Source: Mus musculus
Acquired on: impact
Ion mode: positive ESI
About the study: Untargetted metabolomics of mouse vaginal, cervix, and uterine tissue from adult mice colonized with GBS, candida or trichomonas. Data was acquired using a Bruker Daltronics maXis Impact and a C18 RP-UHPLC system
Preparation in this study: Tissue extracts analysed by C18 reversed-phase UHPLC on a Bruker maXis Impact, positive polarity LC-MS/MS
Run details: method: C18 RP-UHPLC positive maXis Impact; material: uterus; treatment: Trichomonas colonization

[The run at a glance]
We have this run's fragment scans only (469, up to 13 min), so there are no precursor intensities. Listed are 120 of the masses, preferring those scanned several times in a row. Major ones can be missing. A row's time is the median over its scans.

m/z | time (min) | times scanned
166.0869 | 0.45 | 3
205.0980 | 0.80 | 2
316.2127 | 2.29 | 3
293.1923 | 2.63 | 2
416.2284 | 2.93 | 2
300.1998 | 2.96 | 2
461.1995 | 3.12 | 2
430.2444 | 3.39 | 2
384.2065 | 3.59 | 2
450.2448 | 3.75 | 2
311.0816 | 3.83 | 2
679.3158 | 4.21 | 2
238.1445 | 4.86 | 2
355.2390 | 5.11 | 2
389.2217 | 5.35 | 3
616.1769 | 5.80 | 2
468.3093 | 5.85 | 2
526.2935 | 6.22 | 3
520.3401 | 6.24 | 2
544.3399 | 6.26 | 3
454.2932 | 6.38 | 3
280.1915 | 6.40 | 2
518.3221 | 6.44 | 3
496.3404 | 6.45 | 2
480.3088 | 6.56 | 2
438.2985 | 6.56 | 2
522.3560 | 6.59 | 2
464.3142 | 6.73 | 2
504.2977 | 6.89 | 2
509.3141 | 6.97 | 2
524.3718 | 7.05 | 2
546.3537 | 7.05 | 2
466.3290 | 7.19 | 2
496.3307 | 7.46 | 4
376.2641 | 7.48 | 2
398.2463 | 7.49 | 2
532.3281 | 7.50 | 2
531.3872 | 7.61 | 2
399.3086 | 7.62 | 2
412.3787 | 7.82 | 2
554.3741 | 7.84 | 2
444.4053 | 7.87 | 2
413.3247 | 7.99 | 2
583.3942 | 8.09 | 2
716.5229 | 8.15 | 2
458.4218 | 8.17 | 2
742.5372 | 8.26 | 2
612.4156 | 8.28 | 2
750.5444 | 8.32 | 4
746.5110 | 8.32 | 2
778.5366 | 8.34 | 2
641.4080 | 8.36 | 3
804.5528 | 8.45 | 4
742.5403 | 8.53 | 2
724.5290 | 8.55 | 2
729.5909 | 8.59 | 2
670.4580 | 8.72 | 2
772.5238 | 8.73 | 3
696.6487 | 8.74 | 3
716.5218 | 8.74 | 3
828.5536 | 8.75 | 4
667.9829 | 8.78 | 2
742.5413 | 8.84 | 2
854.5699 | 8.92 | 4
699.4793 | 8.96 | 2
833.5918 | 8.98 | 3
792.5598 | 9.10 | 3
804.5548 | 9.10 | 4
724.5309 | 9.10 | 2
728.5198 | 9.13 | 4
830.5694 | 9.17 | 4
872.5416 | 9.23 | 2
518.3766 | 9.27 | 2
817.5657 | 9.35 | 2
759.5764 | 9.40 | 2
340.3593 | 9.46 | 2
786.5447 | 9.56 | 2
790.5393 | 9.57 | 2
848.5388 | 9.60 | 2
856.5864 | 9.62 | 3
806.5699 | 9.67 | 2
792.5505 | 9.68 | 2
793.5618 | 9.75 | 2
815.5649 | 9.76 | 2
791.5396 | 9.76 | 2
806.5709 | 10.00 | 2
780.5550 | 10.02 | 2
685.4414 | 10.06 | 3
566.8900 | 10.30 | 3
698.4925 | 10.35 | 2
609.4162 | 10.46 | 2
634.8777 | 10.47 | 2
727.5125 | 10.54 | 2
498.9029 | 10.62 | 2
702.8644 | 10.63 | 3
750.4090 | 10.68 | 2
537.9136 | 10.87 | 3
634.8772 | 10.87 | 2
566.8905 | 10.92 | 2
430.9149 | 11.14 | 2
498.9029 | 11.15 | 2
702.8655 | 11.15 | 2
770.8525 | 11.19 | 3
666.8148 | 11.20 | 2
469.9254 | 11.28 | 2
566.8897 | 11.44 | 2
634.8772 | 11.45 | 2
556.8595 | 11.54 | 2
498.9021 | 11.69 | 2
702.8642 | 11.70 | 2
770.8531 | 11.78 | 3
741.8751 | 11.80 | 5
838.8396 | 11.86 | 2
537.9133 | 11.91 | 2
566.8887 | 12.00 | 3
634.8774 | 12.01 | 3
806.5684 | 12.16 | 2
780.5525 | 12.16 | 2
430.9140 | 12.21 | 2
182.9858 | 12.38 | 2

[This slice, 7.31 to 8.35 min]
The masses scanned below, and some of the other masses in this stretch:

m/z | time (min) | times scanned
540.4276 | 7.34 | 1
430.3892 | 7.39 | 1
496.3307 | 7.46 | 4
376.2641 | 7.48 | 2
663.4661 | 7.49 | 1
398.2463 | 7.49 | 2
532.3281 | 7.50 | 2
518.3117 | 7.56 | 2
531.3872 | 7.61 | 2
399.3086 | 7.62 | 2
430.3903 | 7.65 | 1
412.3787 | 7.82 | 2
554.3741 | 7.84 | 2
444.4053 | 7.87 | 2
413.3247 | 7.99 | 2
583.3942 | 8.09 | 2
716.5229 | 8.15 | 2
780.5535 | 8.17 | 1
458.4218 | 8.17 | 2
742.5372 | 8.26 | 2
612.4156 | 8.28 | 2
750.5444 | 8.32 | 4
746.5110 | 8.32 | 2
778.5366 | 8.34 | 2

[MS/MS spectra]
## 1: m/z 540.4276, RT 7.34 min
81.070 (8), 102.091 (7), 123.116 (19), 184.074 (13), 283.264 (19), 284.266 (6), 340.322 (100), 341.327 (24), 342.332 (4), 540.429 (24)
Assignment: C31H58NO6+; most likely C31H57NO6 as [M+H]+. No structure assigned. Confidence 0.81. Class: Fatty Acyls.
Peak assignments:
- 81.070: C6H9+
- 102.091: C5H12NO+
- 283.264: C18H35O2+
- 340.322: C21H42NO2+
- 540.429: C31H58NO6+ precursor
Structure candidates for C31H57NO6 [M+H]+, most likely first:
- CCCCCCCCCCCCCCCC(=O)OCCN1C(C)(C)CC(OC(=O)CCC(=O)O)CC1(C)C (in silico) 0.23
- not listed 0.77

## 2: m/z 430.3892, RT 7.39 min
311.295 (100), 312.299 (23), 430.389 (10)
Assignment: [M]+ of C25H52NO4; a weak lead is bis(2-hydroxyethyl)-methyl-(2-octadecanoyloxyethyl)azanium, CCCCCCCCCCCCCCCCCC(=O)OCC[N+](C)(CCO)CCO or something close to it. Confidence 0.62.
Peak assignments:
- 311.295: C20H39O2+
- 430.389: C25H52NO4+ precursor

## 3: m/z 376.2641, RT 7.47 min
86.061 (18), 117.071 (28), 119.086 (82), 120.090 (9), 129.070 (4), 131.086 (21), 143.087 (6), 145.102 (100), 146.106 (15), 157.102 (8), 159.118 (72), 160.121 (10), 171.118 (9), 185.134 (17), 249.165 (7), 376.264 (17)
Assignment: C26H34NO+; most likely C26H33NO as [M+H]+. No structure assigned. Confidence 0.88.
Peak assignments:
- 86.061: C4H8NO+
- 117.071: C9H9+
- 119.086: C9H11+
- 129.070: C10H9+
- 131.086: C10H11+
- 143.087: C11H11+
- 145.102: C11H13+
- 157.102: C12H13+
- 159.118: C12H15+
- 171.118: C13H15+
- 185.134: C14H17+
- 249.165: C19H21+
- 376.264: C26H34NO+ precursor

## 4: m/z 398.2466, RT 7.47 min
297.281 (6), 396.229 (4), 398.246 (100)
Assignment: Elutes with scan 3, and the two masses fit one molecule, C26H33NO, as [M+H]+ there and [M+Na]+ here. That would make the ion C26H33NNaO+.

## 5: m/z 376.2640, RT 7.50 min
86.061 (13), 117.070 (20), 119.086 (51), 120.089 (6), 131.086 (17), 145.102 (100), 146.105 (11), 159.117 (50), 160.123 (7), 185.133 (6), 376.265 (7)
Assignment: C26H34NO+; most likely C26H33NO as [M+H]+. No structure assigned. Confidence 0.88.
Peak assignments:
- 86.061: C4H8NO+
- 117.070: C9H9+
- 119.086: C9H11+
- 131.086: C10H11+
- 145.102: C11H13+
- 159.117: C12H15+
- 185.133: C14H17+
- 376.265: C26H34NO+ precursor

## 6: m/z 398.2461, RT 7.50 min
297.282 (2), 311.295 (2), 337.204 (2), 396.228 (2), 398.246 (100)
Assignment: Comes out with scan 3, and together they fit one molecule, C26H33NO, as [M+H]+ there and [M+Na]+ here. So this ion is probably C26H33NNaO+.

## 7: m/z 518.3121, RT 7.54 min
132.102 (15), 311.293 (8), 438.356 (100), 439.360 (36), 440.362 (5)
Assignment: C24H49NNaO7S+; most likely C24H49NO7S as [M+Na]+. No structure assigned. Confidence 0.89.
Peak assignments:
- 132.102: C6H14NO2+
- 438.356: C24H49NNaO4+
Structure candidates for C24H49NO7S [M+Na]+, most likely first:
- CCCCCCCCCCCCCCCCCC(=O)OCCN(CCO)CCOS(=O)(=O)O (in silico) 0.21
- not listed 0.79

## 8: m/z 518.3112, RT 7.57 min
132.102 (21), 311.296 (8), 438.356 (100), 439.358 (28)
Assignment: C24H49NNaO7S+; most likely C24H49NO7S as [M+Na]+. No structure assigned. Confidence 0.89.
Peak assignments:
- 132.102: C6H14NO2+
- 311.296: C20H39O2+
- 438.356: C24H49NNaO4+
Structure candidates for C24H49NO7S [M+Na]+, most likely first:
- CCCCCCCCCCCCCCCCCC(=O)OCCN(CCO)CCOS(=O)(=O)O (in silico) 0.21
- not listed 0.79

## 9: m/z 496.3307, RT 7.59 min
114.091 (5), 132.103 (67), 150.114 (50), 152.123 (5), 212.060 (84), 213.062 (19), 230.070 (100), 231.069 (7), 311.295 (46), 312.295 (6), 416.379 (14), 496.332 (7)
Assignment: C24H50NO7S+; most likely C24H49NO7S as [M+H]+. No structure assigned. Confidence 0.93.
Peak assignments:
- 114.091: C6H12NO+
- 132.103: C6H14NO2+
- 150.114: C6H16NO3+
- 212.060: C6H14NO5S+
- 230.070: C6H16NO6S+
- 231.069: C10H15O4S+
- 311.295: C20H39O2+
- 496.332: C24H50NO7S+ precursor
Structure candidates for C24H49NO7S [M+H]+, most likely first:
- CCCCCCCCCCCCCCCCCC(=O)OCCN(CCO)CCOS(=O)(=O)O (in silico) 0.21
- not listed 0.79

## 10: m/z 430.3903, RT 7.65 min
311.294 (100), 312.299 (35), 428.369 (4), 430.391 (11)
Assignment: [M]+ of C25H52NO4; a weak lead is bis(2-hydroxyethyl)-methyl-(2-octadecanoyloxyethyl)azanium, CCCCCCCCCCCCCCCCCC(=O)OCC[N+](C)(CCO)CCO or something close to it. Confidence 0.62.
Peak assignments:
- 311.294: C20H39O2+
- 430.391: C25H52NO4+ precursor

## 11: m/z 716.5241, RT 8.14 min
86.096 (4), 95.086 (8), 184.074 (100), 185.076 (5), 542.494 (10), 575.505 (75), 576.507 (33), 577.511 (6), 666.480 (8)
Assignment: Composition C39H75NO8P+; not identified further. Confidence 1.00. Class: Glycerophospholipids.
Peak assignments:
- 86.096: C5H12N+
- 95.086: C7H11+
- 184.074: C5H15NO4P+
- 542.494: C36H64NO2+
- 575.505: C37H67O4+

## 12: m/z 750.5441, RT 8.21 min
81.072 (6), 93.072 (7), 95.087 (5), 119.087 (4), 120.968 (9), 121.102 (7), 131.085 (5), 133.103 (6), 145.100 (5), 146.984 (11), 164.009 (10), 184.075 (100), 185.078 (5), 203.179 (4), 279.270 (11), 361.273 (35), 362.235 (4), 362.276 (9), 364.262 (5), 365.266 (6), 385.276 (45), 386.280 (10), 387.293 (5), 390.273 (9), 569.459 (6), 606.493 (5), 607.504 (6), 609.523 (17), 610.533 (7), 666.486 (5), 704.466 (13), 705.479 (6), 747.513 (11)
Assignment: Composition C43H77NO7P+; not identified further. Confidence 0.99. Class: Glycerophospholipids.
Peak assignments:
- 95.087: C7H11+
- 119.087: C9H11+
- 121.102: C9H13+
- 131.085: C10H11+
- 133.103: C10H13+
- 146.984: C4H4O4P+
- 184.075: C5H15NO4P+
- 203.179: C15H23+
- 279.270: C19H35O+
- 361.273: C23H37O3+
- 362.235: C21H32NO4+
- 364.262: C18H39NO4P+
- 387.293: C25H39O3+
- 606.493: C40H64NO3+
- 610.533: C37H73NO3P+
- 666.486: C38H69NO6P+

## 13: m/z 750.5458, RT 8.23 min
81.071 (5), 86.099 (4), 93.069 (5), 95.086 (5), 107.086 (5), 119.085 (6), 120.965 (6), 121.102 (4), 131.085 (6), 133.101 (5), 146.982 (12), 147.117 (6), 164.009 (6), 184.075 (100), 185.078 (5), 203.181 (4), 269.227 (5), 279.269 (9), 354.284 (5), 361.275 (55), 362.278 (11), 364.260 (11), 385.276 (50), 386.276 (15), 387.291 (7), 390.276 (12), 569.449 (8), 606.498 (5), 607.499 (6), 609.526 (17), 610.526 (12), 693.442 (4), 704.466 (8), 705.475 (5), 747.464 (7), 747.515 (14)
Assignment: Composition C43H77NO7P+; not identified further. Confidence 0.99. Class: Glycerophospholipids.
Peak assignments:
- 81.071: C6H9+
- 95.086: C7H11+
- 107.086: C8H11+
- 119.085: C9H11+
- 121.102: C9H13+
- 131.085: C10H11+
- 133.101: C10H13+
- 147.117: C11H15+
- 184.075: C5H15NO4P+
- 203.181: C15H23+
- 269.227: C20H29+
- 279.269: C19H35O+
- 361.275: C23H37O3+
- 364.260: C18H39NO4P+
- 387.291: C25H39O3+
- 390.276: C24H38O4+•
- 609.526: C41H69O3+

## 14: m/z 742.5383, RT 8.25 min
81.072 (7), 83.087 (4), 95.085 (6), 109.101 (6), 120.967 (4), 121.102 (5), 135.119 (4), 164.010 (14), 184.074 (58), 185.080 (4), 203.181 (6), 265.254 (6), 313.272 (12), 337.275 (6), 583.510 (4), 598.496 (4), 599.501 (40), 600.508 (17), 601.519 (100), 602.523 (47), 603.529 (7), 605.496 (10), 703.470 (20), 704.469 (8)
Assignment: Composition C41H77NO8P+; not identified further. Confidence 0.99. Class: Glycerophospholipids.
Peak assignments:
- 83.087: C6H11+
- 95.085: C7H11+
- 109.101: C8H13+
- 121.102: C9H13+
- 184.074: C5H15NO4P+
- 203.181: C15H23+
- 265.254: C18H33O+
- 337.275: C21H37O3+
- 583.510: C39H67O3+
- 598.496: C35H69NO4P+
- 601.519: C39H69O4+

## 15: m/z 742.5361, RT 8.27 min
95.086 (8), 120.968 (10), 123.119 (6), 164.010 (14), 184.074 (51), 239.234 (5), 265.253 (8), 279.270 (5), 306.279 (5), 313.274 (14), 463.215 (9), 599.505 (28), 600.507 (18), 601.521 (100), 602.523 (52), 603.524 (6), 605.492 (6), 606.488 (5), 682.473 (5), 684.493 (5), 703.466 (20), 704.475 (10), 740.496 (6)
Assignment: Composition C41H77NO8P+; not identified further. Confidence 0.99. Class: Glycerophospholipids.
Peak assignments:
- 95.086: C7H11+
- 184.074: C5H15NO4P+
- 265.253: C18H33O+
- 279.270: C19H35O+
- 306.279: C20H36NO+
- 313.274: C19H37O3+
- 599.505: C39H67O4+
- 601.521: C39H69O4+
- 605.492: C34H70O6P+

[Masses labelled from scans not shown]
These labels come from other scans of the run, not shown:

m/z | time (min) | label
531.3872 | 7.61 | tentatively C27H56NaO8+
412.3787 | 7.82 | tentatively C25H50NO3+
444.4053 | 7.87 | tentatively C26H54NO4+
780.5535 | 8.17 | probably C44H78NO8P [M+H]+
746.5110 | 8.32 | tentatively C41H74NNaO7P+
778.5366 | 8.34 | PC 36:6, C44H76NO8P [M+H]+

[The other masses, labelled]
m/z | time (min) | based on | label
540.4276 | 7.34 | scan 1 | probably C31H57NO6 [M+H]+
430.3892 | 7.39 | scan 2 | tentatively bis(2-hydroxyethyl)-methyl-(2-octadecanoyloxyethyl)azanium or an isomer, C25H52NO4 [M]+, usually a lab contaminant
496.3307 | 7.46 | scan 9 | probably C24H49NO7S [M+H]+
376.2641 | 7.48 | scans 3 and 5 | probably C26H33NO [M+H]+
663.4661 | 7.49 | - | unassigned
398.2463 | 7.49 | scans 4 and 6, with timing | probably [M+Na]+ of the molecule that gives 376.2641 (C26H33NO)
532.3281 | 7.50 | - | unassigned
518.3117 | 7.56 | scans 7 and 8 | probably C24H49NO7S [M+Na]+
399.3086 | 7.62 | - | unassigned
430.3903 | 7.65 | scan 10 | tentatively bis(2-hydroxyethyl)-methyl-(2-octadecanoyloxyethyl)azanium or an isomer, C25H52NO4 [M]+, usually a lab contaminant
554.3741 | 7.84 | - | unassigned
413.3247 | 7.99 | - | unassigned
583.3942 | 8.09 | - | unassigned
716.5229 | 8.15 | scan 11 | C39H75NO8P+
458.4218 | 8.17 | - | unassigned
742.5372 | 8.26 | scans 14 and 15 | C41H77NO8P+
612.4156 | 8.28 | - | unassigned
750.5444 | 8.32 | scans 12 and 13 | C43H77NO7P+

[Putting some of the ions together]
- At 7.48 min, 2 masses probably come from one molecule, C26H33NO: 376.2641 [M+H]+ and 398.2463 [M+Na]+.